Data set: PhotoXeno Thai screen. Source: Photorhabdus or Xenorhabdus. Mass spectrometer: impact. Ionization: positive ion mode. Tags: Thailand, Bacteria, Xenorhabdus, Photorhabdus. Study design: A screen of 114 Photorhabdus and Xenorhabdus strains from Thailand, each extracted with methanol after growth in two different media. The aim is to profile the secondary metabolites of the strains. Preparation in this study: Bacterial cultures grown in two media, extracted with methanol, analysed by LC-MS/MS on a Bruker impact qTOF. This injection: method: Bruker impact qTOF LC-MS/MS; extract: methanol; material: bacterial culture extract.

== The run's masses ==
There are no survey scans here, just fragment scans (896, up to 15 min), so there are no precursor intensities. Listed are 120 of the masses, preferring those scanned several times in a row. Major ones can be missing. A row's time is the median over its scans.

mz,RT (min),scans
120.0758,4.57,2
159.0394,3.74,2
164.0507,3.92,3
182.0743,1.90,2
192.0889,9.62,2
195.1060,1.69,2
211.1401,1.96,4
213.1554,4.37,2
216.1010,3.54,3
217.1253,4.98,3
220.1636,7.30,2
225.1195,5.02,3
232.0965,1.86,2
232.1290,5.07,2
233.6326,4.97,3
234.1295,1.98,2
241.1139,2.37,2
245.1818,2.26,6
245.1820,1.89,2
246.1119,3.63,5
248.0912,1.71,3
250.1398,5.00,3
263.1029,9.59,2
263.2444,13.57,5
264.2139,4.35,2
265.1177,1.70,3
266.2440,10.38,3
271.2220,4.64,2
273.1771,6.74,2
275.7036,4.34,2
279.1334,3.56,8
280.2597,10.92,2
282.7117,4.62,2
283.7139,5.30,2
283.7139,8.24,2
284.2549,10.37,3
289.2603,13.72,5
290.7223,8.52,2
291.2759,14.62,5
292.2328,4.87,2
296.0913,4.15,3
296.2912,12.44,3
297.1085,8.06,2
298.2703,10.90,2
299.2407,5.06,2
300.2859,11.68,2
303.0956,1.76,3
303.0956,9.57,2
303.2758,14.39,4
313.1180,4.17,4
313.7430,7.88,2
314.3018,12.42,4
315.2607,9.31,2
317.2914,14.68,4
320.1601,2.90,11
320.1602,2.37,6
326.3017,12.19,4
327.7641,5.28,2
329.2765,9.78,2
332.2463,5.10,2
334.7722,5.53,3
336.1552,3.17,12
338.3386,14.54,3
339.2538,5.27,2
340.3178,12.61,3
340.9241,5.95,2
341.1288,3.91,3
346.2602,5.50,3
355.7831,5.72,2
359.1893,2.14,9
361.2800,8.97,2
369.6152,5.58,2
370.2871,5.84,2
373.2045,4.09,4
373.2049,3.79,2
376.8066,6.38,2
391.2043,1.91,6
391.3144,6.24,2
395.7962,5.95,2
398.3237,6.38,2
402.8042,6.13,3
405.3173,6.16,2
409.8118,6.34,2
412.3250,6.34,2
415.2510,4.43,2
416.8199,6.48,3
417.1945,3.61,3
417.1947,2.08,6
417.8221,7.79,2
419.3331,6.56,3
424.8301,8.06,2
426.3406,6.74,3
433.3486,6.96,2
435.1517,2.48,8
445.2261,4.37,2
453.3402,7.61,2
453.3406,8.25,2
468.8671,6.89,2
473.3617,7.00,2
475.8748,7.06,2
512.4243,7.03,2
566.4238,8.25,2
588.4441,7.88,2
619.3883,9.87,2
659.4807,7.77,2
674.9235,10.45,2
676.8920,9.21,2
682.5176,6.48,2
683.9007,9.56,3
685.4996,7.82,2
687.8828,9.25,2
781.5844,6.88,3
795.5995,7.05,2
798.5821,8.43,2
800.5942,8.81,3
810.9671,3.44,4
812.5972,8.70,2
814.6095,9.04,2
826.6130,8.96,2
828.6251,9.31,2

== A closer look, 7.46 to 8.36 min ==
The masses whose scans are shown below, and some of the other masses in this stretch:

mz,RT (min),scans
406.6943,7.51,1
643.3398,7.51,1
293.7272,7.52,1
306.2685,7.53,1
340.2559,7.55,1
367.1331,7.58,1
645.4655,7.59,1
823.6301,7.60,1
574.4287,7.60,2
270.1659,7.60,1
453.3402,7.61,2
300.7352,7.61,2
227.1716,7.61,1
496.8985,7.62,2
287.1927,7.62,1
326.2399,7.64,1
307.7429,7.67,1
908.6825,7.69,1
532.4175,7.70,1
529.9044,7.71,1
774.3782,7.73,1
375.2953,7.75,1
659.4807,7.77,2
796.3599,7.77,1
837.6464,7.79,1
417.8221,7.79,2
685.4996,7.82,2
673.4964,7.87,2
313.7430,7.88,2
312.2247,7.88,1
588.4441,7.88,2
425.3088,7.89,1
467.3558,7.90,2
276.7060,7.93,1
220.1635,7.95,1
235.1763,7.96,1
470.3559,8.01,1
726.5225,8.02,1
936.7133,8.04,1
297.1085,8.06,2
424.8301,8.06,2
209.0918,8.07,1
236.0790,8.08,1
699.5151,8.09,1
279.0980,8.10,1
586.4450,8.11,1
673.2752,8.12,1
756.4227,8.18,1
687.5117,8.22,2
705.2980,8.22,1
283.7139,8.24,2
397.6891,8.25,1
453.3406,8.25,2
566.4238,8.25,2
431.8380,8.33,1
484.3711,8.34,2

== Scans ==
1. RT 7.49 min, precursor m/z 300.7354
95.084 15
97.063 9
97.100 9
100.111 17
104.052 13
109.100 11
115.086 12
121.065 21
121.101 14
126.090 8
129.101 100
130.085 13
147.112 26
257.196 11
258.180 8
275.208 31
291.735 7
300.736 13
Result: Small ions: 100.111 C6H14N+, 97.100 C7H13+.

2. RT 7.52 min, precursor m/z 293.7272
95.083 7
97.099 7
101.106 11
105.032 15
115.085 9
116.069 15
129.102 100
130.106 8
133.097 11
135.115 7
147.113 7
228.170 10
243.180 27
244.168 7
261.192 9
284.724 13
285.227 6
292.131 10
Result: Unassigned.

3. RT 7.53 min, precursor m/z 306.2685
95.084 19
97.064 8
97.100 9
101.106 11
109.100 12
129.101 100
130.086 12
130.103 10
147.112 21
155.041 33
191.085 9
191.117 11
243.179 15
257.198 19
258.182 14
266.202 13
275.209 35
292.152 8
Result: Small ions: 101.106 C5H13N2+, 97.100 C7H13+.

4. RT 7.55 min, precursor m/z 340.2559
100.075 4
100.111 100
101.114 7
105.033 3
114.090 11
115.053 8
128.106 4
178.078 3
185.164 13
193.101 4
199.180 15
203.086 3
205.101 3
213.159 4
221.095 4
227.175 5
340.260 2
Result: The ion is C18H34N3O3+. May be an in-source fragment. (p = 0.91).
Peak assignments: 340.260 precursor; 227.175 C12H23N2O2+; 199.180 C11H23N2O+; 185.164 C10H21N2O+; 115.053 C9H7+; 114.090 C6H12NO+; 100.111 C6H14N+; 100.075 C5H10NO+

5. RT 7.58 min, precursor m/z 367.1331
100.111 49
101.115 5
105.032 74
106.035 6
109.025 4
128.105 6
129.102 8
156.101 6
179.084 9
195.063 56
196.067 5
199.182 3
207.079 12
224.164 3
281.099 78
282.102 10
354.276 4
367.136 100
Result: Small ions: 100.111 C6H14N+.

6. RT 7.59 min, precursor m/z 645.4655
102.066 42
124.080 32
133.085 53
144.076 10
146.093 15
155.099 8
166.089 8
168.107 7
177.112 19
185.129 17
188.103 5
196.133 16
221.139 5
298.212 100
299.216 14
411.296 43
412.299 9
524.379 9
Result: Likely formula C35H60N6O5 ([M+H]+, ion C35H61N6O5+). (p = 0.78).
Peak assignments: 196.133 C11H18NO2+; 185.129 C9H17N2O2+; 144.076 C5H10N3O2+; 102.066 C3H8N3O+
Chance of each structure for C35H60N6O5 [M+H]+: CNC(C)C(=O)NC(C(=O)N(C)C(C(=O)N(C)C(C(=O)N(C)C(C(=O)NCCc1ccccc1)C(C)C)C(C)C)C(C)C)C(C)C (in silico) 0.14; other 0.86

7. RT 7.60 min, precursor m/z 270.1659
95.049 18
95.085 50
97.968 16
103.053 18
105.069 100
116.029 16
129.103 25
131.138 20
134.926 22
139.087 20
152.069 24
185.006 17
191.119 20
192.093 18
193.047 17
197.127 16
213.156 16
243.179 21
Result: Best ion formula, uncertain: C14H24NO4+. The call may need more than this one scan. Some main peaks are unassigned, so the spectrum may be mixed.

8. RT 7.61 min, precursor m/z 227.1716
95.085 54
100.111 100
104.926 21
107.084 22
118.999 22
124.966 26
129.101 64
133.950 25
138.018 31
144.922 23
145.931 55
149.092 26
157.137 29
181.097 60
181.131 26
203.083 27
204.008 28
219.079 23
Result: Best ion formula, uncertain: C12H23N2O2+. The call may need more than this one scan. Some main peaks are unassigned, so the spectrum may be mixed.

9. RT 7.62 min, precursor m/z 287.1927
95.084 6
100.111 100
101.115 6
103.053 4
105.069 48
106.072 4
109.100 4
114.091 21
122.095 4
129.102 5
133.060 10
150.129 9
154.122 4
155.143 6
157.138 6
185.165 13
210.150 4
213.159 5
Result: Small ions: 100.111 C6H14N+. Tentative formulas, best first: C14H27N2O4+ 0.18.

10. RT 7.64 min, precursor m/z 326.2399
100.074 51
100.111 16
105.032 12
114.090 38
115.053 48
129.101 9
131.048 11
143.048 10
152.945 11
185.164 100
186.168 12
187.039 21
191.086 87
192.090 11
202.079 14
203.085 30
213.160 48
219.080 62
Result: Best ion formula, uncertain: C17H32N3O3+. May be an in-source fragment. (p = 0.88).
Peak assignments: 213.160 C11H21N2O2+; 185.164 C10H21N2O+; 143.048 C10H7O+; 131.048 C9H7O+; 129.101 C6H13N2O+; 115.053 C9H7+; 114.090 C6H12NO+; 105.032 C7H5O+; 100.111 C6H14N+; 100.074 C5H10NO+

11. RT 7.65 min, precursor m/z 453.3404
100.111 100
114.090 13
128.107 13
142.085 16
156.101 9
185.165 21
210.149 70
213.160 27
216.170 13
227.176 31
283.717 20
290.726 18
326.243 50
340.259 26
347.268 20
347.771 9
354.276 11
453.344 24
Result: Best ion formula, uncertain: C24H45N4O4+. (p = 0.55).
Peak assignments: 453.344 precursor; 347.268 C21H35N2O2+; 216.170 C10H22N3O2+; 213.160 C11H21N2O2+; 210.149 C12H20NO2+; 185.165 C10H21N2O+; 156.101 C8H14NO2+; 142.085 C7H12NO2+; 128.107 C7H14NO+; 114.090 C6H12NO+; 100.111 C6H14N+

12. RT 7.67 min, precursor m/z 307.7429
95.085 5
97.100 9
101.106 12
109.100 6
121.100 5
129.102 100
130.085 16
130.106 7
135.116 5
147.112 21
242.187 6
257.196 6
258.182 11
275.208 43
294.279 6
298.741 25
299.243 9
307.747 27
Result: Small ions: 101.106 C5H13N2+, 97.100 C7H13+.

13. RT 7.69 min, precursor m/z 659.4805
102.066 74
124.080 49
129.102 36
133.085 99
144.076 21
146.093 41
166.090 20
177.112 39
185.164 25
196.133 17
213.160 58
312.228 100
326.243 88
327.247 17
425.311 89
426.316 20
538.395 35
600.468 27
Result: Likely formula C36H62N6O5 ([M+H]+, ion C36H63N6O5+). (p = 0.92). Class: Carboxylic acids and derivatives.
Peak assignments: 213.160 C11H21N2O2+; 196.133 C11H18NO2+; 185.164 C10H21N2O+; 144.076 C5H10N3O2+; 129.102 C6H13N2O+; 102.066 C3H8N3O+
Chance of each structure for C36H62N6O5 [M+H]+: Rhabdopeptide N, CNC(C(=O)NC(C(=O)N(C)C(C(=O)NC(C(=O)N(C)C(C(=O)NCCc1ccccc1)C(C)C)C(C)C)C(C)C)C(C)C)C(C)C 0.07; Rhabdopeptide L, CNC(C(=O)NC(C(=O)NC(C(=O)N(C)C(C(=O)N(C)C(C(=O)NCCc1ccccc1)C(C)C)C(C)C)C(C)C)C(C)C)C(C)C 0.04; other 0.89

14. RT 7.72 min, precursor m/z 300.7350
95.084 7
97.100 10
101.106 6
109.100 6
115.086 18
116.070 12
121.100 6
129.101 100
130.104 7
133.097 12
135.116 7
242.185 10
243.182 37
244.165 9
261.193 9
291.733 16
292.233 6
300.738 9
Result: Small ions: 97.100 C7H13+.

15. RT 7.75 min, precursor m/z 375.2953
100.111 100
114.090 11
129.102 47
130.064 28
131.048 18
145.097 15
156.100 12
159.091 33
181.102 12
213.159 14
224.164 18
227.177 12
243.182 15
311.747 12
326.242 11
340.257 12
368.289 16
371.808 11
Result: Precursor loses H2O + NH3 to 340.257. Small ions: 100.111 C6H14N+. Tentative formulas, best first: C23H39N2O2+ 0.10.

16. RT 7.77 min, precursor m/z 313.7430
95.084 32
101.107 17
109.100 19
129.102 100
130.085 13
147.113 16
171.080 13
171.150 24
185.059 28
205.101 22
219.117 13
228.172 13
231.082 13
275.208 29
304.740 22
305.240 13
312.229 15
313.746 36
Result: Small ions: 101.107 C5H13N2+.

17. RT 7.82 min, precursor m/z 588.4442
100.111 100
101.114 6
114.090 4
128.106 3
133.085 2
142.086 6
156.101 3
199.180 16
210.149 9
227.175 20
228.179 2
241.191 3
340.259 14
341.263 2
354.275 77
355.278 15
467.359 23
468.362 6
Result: [M+H]+ of C33H57N5O4; a weak lead is CNC(C(=O)N(C)C(CC(C)C)C(=O)N(C)C(C(=O)N(C)C(C(=O)NCCc1ccccc1)C(C)C)C(C)C)C(C)C or something close to it. (p = 0.51). Class: Carboxylic acids and derivatives.
Peak assignments: 227.175 C12H23N2O2+; 210.149 C12H20NO2+; 199.180 C11H23N2O+; 142.086 C7H12NO2+; 114.090 C6H12NO+; 100.111 C6H14N+

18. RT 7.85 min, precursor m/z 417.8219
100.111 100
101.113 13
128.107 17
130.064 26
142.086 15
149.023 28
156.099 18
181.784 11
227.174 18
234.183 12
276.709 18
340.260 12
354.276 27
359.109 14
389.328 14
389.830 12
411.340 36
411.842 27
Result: Precursor loses CO to 389.830. Small ions: 100.111 C6H14N+.

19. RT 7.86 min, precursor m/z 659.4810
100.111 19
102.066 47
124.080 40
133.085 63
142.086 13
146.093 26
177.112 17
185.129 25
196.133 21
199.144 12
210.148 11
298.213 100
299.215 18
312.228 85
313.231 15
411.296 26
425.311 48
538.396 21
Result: Likely formula C36H62N6O5 ([M+H]+, ion C36H63N6O5+). (p = 0.77).
Peak assignments: 210.148 C12H20NO2+; 199.144 C10H19N2O2+; 196.133 C11H18NO2+; 185.129 C9H17N2O2+; 142.086 C7H12NO2+; 102.066 C3H8N3O+; 100.111 C6H14N+

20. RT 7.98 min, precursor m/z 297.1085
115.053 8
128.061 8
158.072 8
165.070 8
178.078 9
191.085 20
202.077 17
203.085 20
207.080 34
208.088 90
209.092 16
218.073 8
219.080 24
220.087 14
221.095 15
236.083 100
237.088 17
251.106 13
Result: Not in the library, but it fragments like xenofuranone (COC1=C(c2ccccc2)C(Cc2ccccc2)OC1=O) offset by +15.9949 = +O. Formula C18H16O4, [M+H]+. Likely change: an extra oxygen (hydroxylated or oxidized form). The link is tentative.
Peak assignments: 251.106 C17H15O2+ (CH2O2 lost); 221.095 C16H13O+ (C2H4O3 lost); 219.080 C16H11O+ (C2H6O3 lost); 207.080 C15H11O+ (C3H6O3 lost); 203.085 C16H11+ (C2H6O4 lost); 191.085 C15H11+; 165.070 C13H9+; 115.053 C9H7+

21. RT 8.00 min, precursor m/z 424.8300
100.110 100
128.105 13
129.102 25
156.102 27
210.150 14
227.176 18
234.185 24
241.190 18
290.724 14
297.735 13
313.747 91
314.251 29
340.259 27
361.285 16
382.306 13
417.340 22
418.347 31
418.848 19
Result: Small ions: 100.110 C6H14N+.

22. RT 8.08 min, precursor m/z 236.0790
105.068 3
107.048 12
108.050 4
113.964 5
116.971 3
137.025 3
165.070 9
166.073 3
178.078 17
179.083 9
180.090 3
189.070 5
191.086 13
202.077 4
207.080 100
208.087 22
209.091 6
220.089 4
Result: Tentative formulas, best first: C14H10N3O+ 0.11.

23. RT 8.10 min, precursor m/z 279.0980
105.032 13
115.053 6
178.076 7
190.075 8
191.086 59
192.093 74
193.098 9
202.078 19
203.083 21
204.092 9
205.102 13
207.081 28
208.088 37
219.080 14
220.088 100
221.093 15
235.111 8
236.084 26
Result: Appears at about the same time as scan 20, and the two masses fit one molecule, C18H16O4, as [M+H]+ there and [M+H-H2O]+ here. So this ion is probably C18H15O3+.
Peak assignments: 235.111 C17H15O+ (CO2 lost); 219.080 C16H11O+ (C2H4O2 lost); 207.081 C15H11O+ (C3H4O2 lost); 205.102 C16H13+ (C2H2O3 lost); 203.083 C16H11+ (C2H4O3 lost); 191.086 C15H11+ (C3H4O3 lost); 115.053 C9H7+; 105.032 C7H5O+

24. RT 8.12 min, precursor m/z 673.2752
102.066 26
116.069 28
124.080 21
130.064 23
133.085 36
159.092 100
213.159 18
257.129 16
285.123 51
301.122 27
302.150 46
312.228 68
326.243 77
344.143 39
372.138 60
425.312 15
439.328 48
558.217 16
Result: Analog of xeneprotide A (CC1OC(=O)C2CCCN2C(=O)C(Cc2c[nH]c3ccccc23)NC(=O)C(Cc2c[nH]c3ccccc23)NC(=O)C1NC(=O)Cc1ccccc1); mass difference -16.0313, -CH4. So [M+H]+ of C38H36N6O6. The link is tentative.
Peak assignments: 344.143 C26H18N+; 213.159 C11H21N2O2+; 159.092 C10H11N2+; 130.064 C9H8N+; 116.069 C5H10NO2+

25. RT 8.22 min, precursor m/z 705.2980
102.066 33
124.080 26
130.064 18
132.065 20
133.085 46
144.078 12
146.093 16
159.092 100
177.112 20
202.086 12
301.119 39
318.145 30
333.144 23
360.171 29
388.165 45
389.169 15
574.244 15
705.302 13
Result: Level 3: related to the [M+H]+ ion of xeneprotide A, CC1OC(=O)C2CCCN2C(=O)C(Cc2c[nH]c3ccccc23)NC(=O)C(Cc2c[nH]c3ccccc23)NC(=O)C1NC(=O)Cc1ccccc1, with +O (+15.9949 Da). Ion C39H41N6O7+, neutral C39H40N6O7. The link is tentative.
Peak assignments: 705.302 precursor; 574.244 C34H32N5O4+; 202.086 C12H12NO2+; 159.092 C10H11N2+; 132.065 C5H10NO3+; 130.064 C9H8N+

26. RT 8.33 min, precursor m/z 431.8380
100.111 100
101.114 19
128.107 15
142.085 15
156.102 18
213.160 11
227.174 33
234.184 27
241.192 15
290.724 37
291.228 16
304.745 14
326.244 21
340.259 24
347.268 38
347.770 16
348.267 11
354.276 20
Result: Small ions: 100.111 C6H14N+.

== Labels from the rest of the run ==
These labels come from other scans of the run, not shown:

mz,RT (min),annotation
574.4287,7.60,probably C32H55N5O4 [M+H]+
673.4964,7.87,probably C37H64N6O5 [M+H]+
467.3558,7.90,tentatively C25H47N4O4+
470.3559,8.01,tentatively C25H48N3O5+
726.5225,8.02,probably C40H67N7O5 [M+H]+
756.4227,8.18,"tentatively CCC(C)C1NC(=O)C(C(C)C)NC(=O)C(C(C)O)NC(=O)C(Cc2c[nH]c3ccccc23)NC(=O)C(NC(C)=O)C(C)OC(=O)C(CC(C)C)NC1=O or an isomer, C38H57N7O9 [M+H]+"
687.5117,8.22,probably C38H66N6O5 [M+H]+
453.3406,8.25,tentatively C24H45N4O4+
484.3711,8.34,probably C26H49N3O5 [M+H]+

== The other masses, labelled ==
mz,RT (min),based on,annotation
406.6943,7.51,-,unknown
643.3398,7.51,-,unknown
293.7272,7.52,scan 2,unknown
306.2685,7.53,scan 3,unknown
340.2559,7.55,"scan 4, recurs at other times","probably C18H34N3O3+ (perhaps background, or a peak's tail)"
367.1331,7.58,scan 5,unknown
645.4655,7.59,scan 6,probably C35H60N6O5 [M+H]+
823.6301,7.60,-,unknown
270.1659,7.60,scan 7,tentatively C14H24NO4+ (the spectrum may be mixed)
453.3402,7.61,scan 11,tentatively C24H45N4O4+
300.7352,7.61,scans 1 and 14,unknown
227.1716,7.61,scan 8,tentatively C12H23N2O2+ (the spectrum may be mixed)
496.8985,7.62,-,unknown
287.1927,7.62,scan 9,unknown
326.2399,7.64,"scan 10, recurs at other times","tentatively C17H32N3O3+ (perhaps background, or a peak's tail)"
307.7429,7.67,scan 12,unknown
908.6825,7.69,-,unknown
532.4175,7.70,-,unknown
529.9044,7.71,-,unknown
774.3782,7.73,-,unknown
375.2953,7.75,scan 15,unknown
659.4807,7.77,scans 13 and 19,probably C36H62N6O5 [M+H]+
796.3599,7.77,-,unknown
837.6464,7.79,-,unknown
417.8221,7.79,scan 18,unknown
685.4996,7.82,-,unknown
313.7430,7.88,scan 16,unknown
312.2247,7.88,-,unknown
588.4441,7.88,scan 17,"tentatively CNC(C(=O)N(C)C(CC(C)C)C(=O)N(C)C(C(=O)N(C)C(C(=O)NCCc1ccccc1)C(C)C)C(C)C)C(C)C or an isomer, C33H57N5O4 [M+H]+"
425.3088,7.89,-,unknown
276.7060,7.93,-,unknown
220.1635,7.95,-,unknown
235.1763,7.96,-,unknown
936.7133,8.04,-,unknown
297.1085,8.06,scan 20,probably C18H16O4 [M+H]+
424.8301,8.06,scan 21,unknown
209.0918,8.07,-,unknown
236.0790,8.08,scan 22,unknown
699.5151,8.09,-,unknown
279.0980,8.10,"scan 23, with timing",probably [M+H-H2O]+ of the molecule that gives 297.1085 (C18H16O4)
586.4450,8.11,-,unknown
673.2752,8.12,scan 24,probably C38H36N6O6 [M+H]+
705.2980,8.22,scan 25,probably C39H40N6O7 [M+H]+
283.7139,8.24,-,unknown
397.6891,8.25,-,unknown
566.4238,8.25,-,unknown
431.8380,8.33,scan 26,unknown

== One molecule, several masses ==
- At 8.06 min, 2 masses probably come from one molecule, C18H16O4: 297.1085 [M+H]+ and 279.0980 [M+H-H2O]+.